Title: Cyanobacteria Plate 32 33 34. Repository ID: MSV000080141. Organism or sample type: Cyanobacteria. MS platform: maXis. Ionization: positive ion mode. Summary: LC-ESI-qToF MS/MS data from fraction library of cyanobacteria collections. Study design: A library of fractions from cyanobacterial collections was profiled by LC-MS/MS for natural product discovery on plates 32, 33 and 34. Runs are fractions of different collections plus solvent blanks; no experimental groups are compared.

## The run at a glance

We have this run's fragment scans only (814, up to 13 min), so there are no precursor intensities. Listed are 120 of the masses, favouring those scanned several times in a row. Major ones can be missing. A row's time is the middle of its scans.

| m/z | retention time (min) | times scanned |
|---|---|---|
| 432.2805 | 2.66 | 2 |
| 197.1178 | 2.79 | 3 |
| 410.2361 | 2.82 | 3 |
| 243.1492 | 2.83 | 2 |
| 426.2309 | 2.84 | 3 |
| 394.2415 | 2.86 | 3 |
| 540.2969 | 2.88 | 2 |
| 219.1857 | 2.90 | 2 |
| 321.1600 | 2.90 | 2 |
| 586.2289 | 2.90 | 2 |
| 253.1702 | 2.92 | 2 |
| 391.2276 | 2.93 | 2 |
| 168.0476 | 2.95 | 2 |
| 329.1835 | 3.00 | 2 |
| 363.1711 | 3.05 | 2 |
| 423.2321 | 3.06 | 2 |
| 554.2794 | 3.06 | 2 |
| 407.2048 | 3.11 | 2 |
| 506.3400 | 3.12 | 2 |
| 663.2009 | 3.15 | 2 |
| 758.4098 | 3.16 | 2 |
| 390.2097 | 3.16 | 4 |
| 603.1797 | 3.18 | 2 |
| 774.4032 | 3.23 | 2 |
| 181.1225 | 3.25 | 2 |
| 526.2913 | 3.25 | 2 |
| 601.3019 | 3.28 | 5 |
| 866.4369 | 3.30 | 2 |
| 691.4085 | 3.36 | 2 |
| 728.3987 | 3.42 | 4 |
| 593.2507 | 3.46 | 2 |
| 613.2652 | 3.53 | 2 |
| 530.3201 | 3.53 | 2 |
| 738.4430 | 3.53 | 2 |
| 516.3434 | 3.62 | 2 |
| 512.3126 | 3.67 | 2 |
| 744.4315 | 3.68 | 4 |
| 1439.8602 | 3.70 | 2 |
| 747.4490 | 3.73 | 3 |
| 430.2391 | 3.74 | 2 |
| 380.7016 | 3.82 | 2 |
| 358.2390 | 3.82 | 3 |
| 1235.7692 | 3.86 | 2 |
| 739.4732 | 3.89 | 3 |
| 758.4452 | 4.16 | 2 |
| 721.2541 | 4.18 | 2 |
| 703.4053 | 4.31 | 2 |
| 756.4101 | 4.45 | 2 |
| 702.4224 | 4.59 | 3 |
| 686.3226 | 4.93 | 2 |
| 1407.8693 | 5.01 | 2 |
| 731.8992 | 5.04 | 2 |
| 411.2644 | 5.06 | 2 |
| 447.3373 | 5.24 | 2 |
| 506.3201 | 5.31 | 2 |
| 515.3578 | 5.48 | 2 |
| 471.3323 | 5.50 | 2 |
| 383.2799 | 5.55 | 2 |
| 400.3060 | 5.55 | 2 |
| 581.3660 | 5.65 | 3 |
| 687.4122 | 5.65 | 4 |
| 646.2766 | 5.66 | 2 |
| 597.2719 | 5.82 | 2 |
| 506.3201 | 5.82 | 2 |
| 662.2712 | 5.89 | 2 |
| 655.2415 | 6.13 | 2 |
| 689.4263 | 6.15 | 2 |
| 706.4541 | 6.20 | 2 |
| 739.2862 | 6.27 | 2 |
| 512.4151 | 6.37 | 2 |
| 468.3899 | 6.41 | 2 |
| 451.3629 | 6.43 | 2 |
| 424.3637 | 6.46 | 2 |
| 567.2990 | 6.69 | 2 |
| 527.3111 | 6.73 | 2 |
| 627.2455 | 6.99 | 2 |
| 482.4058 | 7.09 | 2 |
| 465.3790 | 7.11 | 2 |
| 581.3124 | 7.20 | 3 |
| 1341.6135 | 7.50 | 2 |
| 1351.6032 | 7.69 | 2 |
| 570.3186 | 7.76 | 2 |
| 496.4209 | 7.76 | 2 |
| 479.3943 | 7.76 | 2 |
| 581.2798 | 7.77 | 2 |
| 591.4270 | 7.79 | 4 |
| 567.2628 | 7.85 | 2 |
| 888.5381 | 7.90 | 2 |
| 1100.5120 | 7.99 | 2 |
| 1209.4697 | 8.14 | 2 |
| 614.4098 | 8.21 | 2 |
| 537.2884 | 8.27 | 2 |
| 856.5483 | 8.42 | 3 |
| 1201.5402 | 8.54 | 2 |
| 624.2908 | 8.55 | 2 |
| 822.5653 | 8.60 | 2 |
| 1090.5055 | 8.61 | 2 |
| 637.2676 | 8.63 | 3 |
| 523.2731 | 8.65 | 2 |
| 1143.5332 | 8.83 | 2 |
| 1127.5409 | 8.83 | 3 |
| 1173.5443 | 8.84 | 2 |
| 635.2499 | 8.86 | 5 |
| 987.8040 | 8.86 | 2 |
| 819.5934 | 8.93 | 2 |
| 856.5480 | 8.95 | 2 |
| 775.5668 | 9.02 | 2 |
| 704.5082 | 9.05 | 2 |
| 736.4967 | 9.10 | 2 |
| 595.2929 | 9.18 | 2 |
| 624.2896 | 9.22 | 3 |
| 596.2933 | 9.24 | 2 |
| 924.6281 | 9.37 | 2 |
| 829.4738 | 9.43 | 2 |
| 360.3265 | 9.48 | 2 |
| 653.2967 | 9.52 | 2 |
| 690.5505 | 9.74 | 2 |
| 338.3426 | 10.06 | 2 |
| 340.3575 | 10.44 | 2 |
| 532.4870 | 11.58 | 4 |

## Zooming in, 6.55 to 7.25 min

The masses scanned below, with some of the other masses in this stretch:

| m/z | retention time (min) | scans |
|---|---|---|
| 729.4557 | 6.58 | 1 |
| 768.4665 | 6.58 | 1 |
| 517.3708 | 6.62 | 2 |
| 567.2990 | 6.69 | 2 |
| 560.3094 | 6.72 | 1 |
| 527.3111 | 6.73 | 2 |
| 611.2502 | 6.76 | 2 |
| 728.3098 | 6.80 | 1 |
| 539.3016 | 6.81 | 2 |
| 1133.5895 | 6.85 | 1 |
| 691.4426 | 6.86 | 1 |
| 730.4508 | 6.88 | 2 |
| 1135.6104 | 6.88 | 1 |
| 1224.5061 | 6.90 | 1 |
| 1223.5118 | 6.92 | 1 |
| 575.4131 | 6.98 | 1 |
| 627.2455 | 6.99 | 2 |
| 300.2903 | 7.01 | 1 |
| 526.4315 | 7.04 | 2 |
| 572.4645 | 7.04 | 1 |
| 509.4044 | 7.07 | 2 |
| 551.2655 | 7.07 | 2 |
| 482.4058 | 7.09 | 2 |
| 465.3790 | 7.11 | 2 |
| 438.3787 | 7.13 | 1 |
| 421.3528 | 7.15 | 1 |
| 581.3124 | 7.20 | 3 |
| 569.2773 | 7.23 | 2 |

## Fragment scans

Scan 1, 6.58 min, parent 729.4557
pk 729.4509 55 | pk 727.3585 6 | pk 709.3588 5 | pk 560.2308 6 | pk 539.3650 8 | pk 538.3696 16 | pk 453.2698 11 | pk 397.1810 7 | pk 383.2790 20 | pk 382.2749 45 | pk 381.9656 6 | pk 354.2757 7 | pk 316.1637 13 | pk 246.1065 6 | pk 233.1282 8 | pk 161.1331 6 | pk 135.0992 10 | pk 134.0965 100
Low-mass fragments fit 161.1331 C12H17+, 134.0965 C9H12N+.

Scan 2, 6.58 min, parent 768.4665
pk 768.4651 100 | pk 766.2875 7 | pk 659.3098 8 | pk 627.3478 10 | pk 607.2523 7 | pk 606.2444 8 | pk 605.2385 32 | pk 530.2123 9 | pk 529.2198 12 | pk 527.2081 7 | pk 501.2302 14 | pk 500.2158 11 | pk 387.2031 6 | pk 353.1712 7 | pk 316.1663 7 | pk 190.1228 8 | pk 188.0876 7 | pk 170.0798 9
Ion formula probably C42H67NNaO10+.

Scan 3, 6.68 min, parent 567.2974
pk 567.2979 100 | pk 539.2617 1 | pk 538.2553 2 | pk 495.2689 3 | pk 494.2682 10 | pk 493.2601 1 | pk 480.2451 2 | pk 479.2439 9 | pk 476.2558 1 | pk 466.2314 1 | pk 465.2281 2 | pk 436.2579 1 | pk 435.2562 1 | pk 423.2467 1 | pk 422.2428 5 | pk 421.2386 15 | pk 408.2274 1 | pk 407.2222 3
C34H39N4O4+; most likely C34H38N4O4 as [M+H]+. No structure assigned. Class: Tetrapyrroles and derivatives.
Peak assignments:
- m/z 421.2386 C28H29N4+
- m/z 435.2562 C29H31N4+
- m/z 436.2579 C26H34N3O3+
- m/z 465.2281 C29H29N4O2+
- m/z 479.2439 C30H31N4O2+ loss of C4H8O2
- m/z 493.2601 C31H33N4O2+ loss of C3H6O2
- m/z 494.2682 C33H36NO3+ loss of CH3N3O
- m/z 538.2553 C32H34N4O4+•
- m/z 539.2617 C32H35N4O4+ loss of C2H4
- m/z 567.2979 precursor

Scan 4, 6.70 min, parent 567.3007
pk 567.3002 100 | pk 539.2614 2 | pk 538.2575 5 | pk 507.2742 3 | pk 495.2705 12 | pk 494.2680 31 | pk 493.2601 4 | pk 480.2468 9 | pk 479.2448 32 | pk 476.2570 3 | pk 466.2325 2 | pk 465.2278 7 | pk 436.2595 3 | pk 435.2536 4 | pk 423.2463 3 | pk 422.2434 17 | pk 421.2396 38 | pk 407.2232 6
C34H39N4O4+; most likely C34H38N4O4 as [M+H]+. No structure assigned.
Peak assignments:
- m/z 421.2396 C28H29N4+
- m/z 435.2536 C29H31N4+
- m/z 436.2595 C26H34N3O3+
- m/z 465.2278 C29H29N4O2+
- m/z 479.2448 C30H31N4O2+ loss of C4H8O2
- m/z 493.2601 C31H33N4O2+ loss of C3H6O2
- m/z 494.2680 C33H36NO3+ loss of CH3N3O
- m/z 507.2742 C32H35N4O2+ loss of C2H4O2
- m/z 538.2575 C32H34N4O4+•
- m/z 567.3002 precursor

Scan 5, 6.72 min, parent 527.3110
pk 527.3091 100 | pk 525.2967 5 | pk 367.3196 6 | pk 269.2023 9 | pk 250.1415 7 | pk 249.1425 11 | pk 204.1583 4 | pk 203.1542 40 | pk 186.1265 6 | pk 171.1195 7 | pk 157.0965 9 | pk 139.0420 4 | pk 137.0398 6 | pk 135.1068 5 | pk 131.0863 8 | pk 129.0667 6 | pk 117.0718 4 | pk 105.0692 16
Low-mass fragments fit 131.0863 C10H11+, 105.0692 C8H9+.

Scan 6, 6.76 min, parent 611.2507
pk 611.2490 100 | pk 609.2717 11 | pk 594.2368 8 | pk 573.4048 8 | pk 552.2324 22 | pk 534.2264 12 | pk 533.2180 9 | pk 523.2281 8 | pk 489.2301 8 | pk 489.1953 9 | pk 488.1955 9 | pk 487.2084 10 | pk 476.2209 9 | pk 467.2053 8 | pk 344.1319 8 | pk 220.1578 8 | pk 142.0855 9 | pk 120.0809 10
Low-mass fragments fit 120.0809 C8H10N+.

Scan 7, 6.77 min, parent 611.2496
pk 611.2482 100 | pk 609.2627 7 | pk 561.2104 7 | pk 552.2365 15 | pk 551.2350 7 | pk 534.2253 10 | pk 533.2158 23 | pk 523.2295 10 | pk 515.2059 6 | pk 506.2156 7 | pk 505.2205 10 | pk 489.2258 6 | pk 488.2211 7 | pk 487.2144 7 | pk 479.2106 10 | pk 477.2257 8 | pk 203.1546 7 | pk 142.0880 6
No annotation.

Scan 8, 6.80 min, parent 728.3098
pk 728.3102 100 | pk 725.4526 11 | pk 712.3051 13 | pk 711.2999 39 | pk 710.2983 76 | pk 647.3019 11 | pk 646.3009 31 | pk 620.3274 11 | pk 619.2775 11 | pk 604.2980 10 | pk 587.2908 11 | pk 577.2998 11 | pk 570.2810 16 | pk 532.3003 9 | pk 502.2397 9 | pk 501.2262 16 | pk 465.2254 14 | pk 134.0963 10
Losses from the precursor: H2O to 710.2983, C2H8NO4P to 587.2908. Low-mass fragments fit 134.0963 C9H12N+.

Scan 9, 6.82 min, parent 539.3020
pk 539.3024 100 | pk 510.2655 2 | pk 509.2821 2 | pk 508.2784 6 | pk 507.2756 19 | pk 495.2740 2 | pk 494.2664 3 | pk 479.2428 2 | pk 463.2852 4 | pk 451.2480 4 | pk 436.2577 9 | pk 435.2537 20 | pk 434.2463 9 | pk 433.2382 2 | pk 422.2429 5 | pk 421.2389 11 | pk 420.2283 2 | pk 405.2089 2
Losses from the precursor: CH4O to 507.2756. Ranked ion formulas (unconfirmed): C32H43O7+ 0.35.

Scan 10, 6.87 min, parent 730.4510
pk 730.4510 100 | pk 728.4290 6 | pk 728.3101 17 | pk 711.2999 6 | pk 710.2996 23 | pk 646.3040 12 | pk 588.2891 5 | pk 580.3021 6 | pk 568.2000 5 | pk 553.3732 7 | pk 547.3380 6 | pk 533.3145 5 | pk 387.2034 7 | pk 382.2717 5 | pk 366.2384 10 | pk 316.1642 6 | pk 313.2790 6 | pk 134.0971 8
Low-mass fragments fit 134.0971 C9H12N+.

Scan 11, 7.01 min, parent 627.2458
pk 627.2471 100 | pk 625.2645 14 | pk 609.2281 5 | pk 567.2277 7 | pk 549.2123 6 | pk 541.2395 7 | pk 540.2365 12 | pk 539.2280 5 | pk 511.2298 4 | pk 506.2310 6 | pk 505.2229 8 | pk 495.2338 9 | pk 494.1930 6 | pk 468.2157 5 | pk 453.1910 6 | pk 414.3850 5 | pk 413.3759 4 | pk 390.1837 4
Ion formula probably C34H35N4O8+.
Peak assignments:
- m/z 539.2280 C31H31N4O5+ loss of C3H4O3
- m/z 549.2123 C32H29N4O5+ loss of C2H6O3
- m/z 627.2471 precursor

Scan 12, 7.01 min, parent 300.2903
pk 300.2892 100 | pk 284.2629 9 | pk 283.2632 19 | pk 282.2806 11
[M+H]+ of C18H37NO2; probably Palmitoylethanolamide, CCCCCCCCCCCCCCCC(=O)NCCO or a near isomer.
Peak assignments:
- m/z 282.2806 C18H36NO+ loss of H2O
- m/z 283.2632 C18H35O2+ loss of NH3
- m/z 300.2892 precursor
Structure candidates for C18H37NO2 [M+H]+, most likely first:
- 43% Palmitoylethanolamide, CCCCCCCCCCCCCCCC(=O)NCCO
- 4% N-(3-hydroxypropyl)pentadecanamide, CCCCCCCCCCCCCCC(=O)NCCCO
- 53% something else

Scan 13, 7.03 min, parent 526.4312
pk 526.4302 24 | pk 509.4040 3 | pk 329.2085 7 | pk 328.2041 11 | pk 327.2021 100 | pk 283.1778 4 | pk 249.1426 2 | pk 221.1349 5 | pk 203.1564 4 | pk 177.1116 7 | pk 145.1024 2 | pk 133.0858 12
C27H60NO8+; most likely C27H56O8 as [M+NH4]+. No structure assigned. Class: Organooxygen compounds. A better scan would help confirm this.
Peak assignments:
- m/z 327.2021 C14H31O8+
- m/z 526.4302 precursor
Structure candidates for C27H56O8 [M+NH4]+, most likely first:
- 15% CCCCCCCCCCCCCOCCOCCOCCOCCOCCOCCOCCO
- 8% CCCCCCCCCCCC(C)OCCOCCOCCOCCOCCOCCOCCO (in silico)
- 77% something else

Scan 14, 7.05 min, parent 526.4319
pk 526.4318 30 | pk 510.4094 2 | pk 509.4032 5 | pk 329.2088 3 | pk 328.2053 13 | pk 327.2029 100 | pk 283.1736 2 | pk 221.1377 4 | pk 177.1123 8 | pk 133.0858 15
C27H60NO8+; most likely C27H56O8 as [M+NH4]+. No structure assigned.
Peak assignments:
- m/z 327.2029 C14H31O8+
- m/z 509.4032 C27H57O8+ loss of NH3
- m/z 526.4318 precursor
Structure candidates for C27H56O8 [M+NH4]+, most likely first:
- 7% CCCCCCCCCCCC(C)OCCOCCOCCOCCOCCOCCOCCO (in silico)
- 3% CCCCC(CCCC)(CCCC)OCCOCCOCCOCCOCCOCCOCCO
- 3% CCCCCCC(CCCCCC)OCCOCCOCCOCCOCCOCCOCCO (in silico)
- 3% CCCCCCCCCCC(CC)OCCOCCOCCOCCOCCOCCOCCO (in silico)
- 84% something else

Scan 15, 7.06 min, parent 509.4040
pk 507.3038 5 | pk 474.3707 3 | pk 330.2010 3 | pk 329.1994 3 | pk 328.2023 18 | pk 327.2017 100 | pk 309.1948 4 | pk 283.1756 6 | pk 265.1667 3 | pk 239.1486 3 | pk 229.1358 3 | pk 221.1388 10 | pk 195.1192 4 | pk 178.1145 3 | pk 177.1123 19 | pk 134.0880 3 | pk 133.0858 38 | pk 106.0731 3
Appears at about the same time as scan 13, and the two masses fit one molecule, C27H56O8, as [M+NH4]+ there and [M+H]+ here. The ion is then C27H57O8+.
Peak assignments:
- m/z 283.1756 C12H27O7+
- m/z 327.2017 C14H31O8+
Structure candidates for C27H56O8 [M+H]+, most likely first:
- 10% CCCCC(CCCC)(CCCC)OCCOCCOCCOCCOCCOCCOCCO
- 8% CCCCCCCCCCCC(C)OCCOCCOCCOCCOCCOCCOCCO (in silico)
- 6% CCCCCCCC(CCCCC)OCCOCCOCCOCCOCCOCCOCCO
- 76% something else

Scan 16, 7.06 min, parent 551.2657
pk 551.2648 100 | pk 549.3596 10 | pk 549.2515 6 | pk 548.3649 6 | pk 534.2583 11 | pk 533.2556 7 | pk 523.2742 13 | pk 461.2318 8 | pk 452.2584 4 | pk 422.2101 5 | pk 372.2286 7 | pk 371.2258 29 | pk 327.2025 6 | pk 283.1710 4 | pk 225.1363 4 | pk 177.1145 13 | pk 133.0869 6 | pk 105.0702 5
Losses from the precursor: H2O to 533.2556. Low-mass fragments fit 105.0702 C8H9+.

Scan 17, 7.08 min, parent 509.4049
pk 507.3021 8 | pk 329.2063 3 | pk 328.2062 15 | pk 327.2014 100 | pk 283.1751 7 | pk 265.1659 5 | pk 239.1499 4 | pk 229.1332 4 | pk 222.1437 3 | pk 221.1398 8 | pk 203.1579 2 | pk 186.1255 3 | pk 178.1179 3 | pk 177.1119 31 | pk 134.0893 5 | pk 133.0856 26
Elutes with scan 13, and the two masses fit one molecule, C27H56O8, as [M+NH4]+ there and [M+H]+ here. The ion is then C27H57O8+.
Peak assignments:
- m/z 239.1499 C10H23O6+
- m/z 265.1659 C12H25O6+
- m/z 283.1751 C12H27O7+
- m/z 327.2014 C14H31O8+
Structure candidates for C27H56O8 [M+H]+, most likely first:
- 10% CCCCC(CCCC)(CCCC)OCCOCCOCCOCCOCCOCCOCCO
- 8% CCCCCCCCCCCC(C)OCCOCCOCCOCCOCCOCCOCCO (in silico)
- 6% CCCCCCCC(CCCCC)OCCOCCOCCOCCOCCOCCOCCO
- 76% something else

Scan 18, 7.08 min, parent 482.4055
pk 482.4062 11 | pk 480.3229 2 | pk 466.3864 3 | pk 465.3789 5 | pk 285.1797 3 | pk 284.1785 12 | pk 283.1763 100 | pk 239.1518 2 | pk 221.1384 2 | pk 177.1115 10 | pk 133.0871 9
C25H56NO7+; most likely C25H52O7 as [M+NH4]+. No structure assigned.
Peak assignments:
- m/z 283.1763 C12H27O7+
- m/z 465.3789 C25H53O7+ loss of NH3
- m/z 482.4062 precursor
Structure candidates for C25H52O7 [M+NH4]+, most likely first:
- 24% CCCCCCCCCCCCCOCCOCCOCCOCCOCCOCCO
- 8% CCCCCCCCCCCC(C)OCCOCCOCCOCCOCCOCCO (in silico)
- 68% something else

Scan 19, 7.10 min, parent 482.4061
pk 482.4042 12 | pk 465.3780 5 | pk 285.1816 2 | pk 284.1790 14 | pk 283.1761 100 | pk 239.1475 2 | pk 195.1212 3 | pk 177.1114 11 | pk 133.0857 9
C25H56NO7+; most likely C25H52O7 as [M+NH4]+. No structure assigned.
Peak assignments:
- m/z 283.1761 C12H27O7+
- m/z 465.3780 C25H53O7+ loss of NH3
- m/z 482.4042 precursor
Structure candidates for C25H52O7 [M+NH4]+, most likely first:
- 24% CCCCCCCCCCCCCOCCOCCOCCOCCOCCOCCO
- 8% CCCCCCCCCCCC(C)OCCOCCOCCOCCOCCOCCO (in silico)
- 68% something else

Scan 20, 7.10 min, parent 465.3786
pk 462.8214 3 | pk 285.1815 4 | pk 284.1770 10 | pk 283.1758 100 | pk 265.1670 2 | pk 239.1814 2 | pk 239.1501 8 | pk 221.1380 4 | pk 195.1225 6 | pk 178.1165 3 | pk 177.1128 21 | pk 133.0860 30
Elutes with scan 18, and the two masses fit one molecule, C25H52O7, as [M+NH4]+ there and [M+H]+ here. So this ion is probably C25H53O7+.
Peak assignments:
- m/z 195.1225 C8H19O5+
- m/z 239.1501 C10H23O6+
- m/z 283.1758 C12H27O7+
Structure candidates for C25H52O7 [M+H]+, most likely first:
- 8% CCCCCCCCCCCCCOCCOCCOCCOCCOCCOCCO
- 4% CCCCCCCCC(CCCC)OCCOCCOCCOCCOCCOCCO
- 4% CCCCCCCC(CCCCC)OCCOCCOCCOCCOCCOCCO
- 3% CCCCCCCCCCCC(C)OCCOCCOCCOCCOCCOCCO (in silico)
- 81% something else

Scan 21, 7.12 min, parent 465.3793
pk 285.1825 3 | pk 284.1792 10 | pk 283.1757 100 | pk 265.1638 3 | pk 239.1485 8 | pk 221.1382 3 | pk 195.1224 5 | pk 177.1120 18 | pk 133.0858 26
Elutes with scan 18, and together they fit one molecule, C25H52O7, as [M+NH4]+ there and [M+H]+ here. So this ion is probably C25H53O7+.
Peak assignments:
- m/z 195.1224 C8H19O5+
- m/z 239.1485 C10H23O6+
- m/z 283.1757 C12H27O7+
Structure candidates for C25H52O7 [M+H]+, most likely first:
- 8% CCCCCCCCCCCCCOCCOCCOCCOCCOCCOCCO
- 4% CCCCCCCCC(CCCC)OCCOCCOCCOCCOCCOCCO
- 4% CCCCCCCC(CCCCC)OCCOCCOCCOCCOCCOCCO
- 3% CCCCCCCCCCCC(C)OCCOCCOCCOCCOCCOCCO (in silico)
- 81% something else

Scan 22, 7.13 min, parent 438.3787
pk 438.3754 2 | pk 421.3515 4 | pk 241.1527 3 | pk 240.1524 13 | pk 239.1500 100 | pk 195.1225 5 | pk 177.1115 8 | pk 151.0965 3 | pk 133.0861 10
C23H52NO6+; most likely C23H48O6 as [M+NH4]+. No structure assigned. Class: Organooxygen compounds.
Peak assignments:
- m/z 195.1225 C8H19O5+
- m/z 239.1500 C10H23O6+
- m/z 438.3754 precursor
Structure candidates for C23H48O6 [M+NH4]+, most likely first:
- 16% 2-[2-[2-[2-(2-tridecoxyethoxy)ethoxy]ethoxy]ethoxy]ethanol, CCCCCCCCCCCCCOCCOCCOCCOCCOCCO
- 12% CCCCCCCCCCCC(C)OCCOCCOCCOCCOCCO (in silico)
- 72% something else

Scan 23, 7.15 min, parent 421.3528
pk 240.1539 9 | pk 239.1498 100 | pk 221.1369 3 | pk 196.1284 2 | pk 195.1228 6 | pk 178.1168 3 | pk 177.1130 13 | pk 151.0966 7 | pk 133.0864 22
Appears at about the same time as scan 22, and together they fit one molecule, C23H48O6, as [M+NH4]+ there and [M+H]+ here. That would make the ion C23H49O6+.
Peak assignments:
- m/z 151.0966 C6H15O4+
- m/z 195.1228 C8H19O5+
- m/z 239.1498 C10H23O6+
Structure candidates for C23H48O6 [M+H]+, most likely first:
- 46% 2-[2-[2-[2-(2-tridecoxyethoxy)ethoxy]ethoxy]ethoxy]ethanol, CCCCCCCCCCCCCOCCOCCOCCOCCOCCO
- 4% CC(C)CC(C)CC(C)CC(C)COCCOCCOCCOCCOCCO
- 3% CC(C)CC(C)CCCC(C)CCOCCOCCOCCOCCOCCO
- 47% something else

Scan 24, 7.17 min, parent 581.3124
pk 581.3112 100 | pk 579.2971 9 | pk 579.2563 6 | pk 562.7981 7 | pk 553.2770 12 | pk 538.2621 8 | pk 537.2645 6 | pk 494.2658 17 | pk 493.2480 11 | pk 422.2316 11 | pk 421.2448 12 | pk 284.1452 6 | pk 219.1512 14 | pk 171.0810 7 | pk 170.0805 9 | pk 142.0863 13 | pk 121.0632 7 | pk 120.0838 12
C35H41N4O4+; most likely C35H40N4O4 as [M+H]+. No structure assigned. A better scan would help confirm this.
Peak assignments:
- m/z 121.0632 C6H7N3+•
- m/z 142.0863 C7H12NO2+
- m/z 170.0805 C8H12NO3+
- m/z 171.0810 C12H11O+
- m/z 422.2316 C26H32NO4+
- m/z 493.2480 C32H33N2O3+ loss of C3H8N2O
- m/z 494.2658 C33H36NO3+ loss of C2H5N3O
- m/z 537.2645 C33H35N3O4+•
- m/z 553.2770 C33H37N4O4+ loss of C2H4
- m/z 581.3112 precursor

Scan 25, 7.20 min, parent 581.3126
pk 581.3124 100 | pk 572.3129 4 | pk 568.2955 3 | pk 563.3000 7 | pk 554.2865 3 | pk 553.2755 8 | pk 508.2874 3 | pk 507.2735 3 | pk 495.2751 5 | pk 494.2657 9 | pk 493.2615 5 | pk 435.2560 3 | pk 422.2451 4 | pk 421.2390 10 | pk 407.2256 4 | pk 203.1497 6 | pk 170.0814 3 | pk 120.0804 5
C35H41N4O4+; most likely C35H40N4O4 as [M+H]+. No structure assigned. A better scan would help confirm this.
Peak assignments:
- m/z 120.0804 C8H10N+
- m/z 170.0814 C8H12NO3+
- m/z 203.1497 C8H19N4O2+
- m/z 407.2256 C27H27N4+
- m/z 435.2560 C29H31N4+
- m/z 493.2615 C31H33N4O2+ loss of C4H8O2
- m/z 494.2657 C33H36NO3+ loss of C2H5N3O
- m/z 495.2751 C31H35N4O2+ loss of C4H6O2
- m/z 507.2735 C32H35N4O2+ loss of C3H6O2
- m/z 508.2874 C34H38NO3+ loss of CH3N3O
- m/z 554.2865 C33H38N4O4+•
- m/z 563.3000 C35H39N4O3+ loss of H2O
- m/z 581.3124 precursor

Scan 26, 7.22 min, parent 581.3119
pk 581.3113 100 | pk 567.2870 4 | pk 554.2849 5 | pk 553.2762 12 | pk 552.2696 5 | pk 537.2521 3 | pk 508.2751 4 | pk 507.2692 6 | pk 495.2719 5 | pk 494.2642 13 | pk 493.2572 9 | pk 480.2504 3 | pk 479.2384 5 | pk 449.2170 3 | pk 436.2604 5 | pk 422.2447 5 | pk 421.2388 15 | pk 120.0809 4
C35H41N4O4+; most likely C35H40N4O4 as [M+H]+. No structure assigned.
Peak assignments:
- m/z 120.0809 C8H10N+
- m/z 449.2170 C25H29N4O4+
- m/z 479.2384 C34H29N3+•
- m/z 480.2504 C32H34NO3+
- m/z 493.2572 C31H33N4O2+ loss of C4H8O2
- m/z 494.2642 C31H34N4O2+•
- m/z 495.2719 C31H35N4O2+ loss of C4H6O2
- m/z 508.2751 C33H36N2O3+•
- m/z 537.2521 C32H33N4O4+ loss of C3H8
- m/z 552.2696 C33H36N4O4+•
- m/z 554.2849 C33H38N4O4+•
- m/z 581.3113 precursor

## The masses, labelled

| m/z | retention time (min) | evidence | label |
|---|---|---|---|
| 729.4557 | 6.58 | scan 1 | unlabelled |
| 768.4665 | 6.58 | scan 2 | tentatively C42H67NNaO10+ |
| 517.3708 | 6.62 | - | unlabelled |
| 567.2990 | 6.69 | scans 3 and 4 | probably C34H38N4O4 [M+H]+ |
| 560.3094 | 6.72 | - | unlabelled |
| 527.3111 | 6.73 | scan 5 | unlabelled |
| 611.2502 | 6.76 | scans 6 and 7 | unlabelled |
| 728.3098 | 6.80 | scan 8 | unlabelled |
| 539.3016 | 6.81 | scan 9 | unlabelled |
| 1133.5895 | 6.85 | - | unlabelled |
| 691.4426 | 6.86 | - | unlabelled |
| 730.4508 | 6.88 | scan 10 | unlabelled |
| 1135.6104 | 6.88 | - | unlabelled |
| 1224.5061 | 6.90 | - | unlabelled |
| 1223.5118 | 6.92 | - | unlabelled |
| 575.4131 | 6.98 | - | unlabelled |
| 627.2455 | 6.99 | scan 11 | tentatively C34H35N4O8+ |
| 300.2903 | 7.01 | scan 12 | likely Palmitoylethanolamide or an isomer, C18H37NO2 [M+H]+ |
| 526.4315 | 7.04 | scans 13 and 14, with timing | probably [M+NH4]+ of the molecule that gives 509.4044 (C27H56O8) |
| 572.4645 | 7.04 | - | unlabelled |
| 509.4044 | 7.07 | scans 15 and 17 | probably C27H56O8 [M+H]+ |
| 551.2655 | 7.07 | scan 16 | unlabelled |
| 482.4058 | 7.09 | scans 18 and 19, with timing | probably [M+NH4]+ of the molecule that gives 465.3790 (C25H52O7) |
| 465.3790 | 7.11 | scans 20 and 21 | probably C25H52O7 [M+H]+ |
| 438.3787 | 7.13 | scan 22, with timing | probably [M+NH4]+ of the molecule that gives 421.3528 (C23H48O6) |
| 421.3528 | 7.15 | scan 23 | probably C23H48O6 [M+H]+ |
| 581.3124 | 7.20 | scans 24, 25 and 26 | probably C35H40N4O4 [M+H]+ |
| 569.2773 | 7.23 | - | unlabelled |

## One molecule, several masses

- At 7.07 min, 2 masses probably come from one molecule, C27H56O8: 509.4044 [M+H]+ and 526.4315 [M+NH4]+.
- At 7.11 min, 2 masses probably come from one molecule, C25H52O7: 465.3790 [M+H]+ and 482.4058 [M+NH4]+.
- At 7.15 min, 2 masses probably come from one molecule, C23H48O6: 421.3528 [M+H]+ and 438.3787 [M+NH4]+.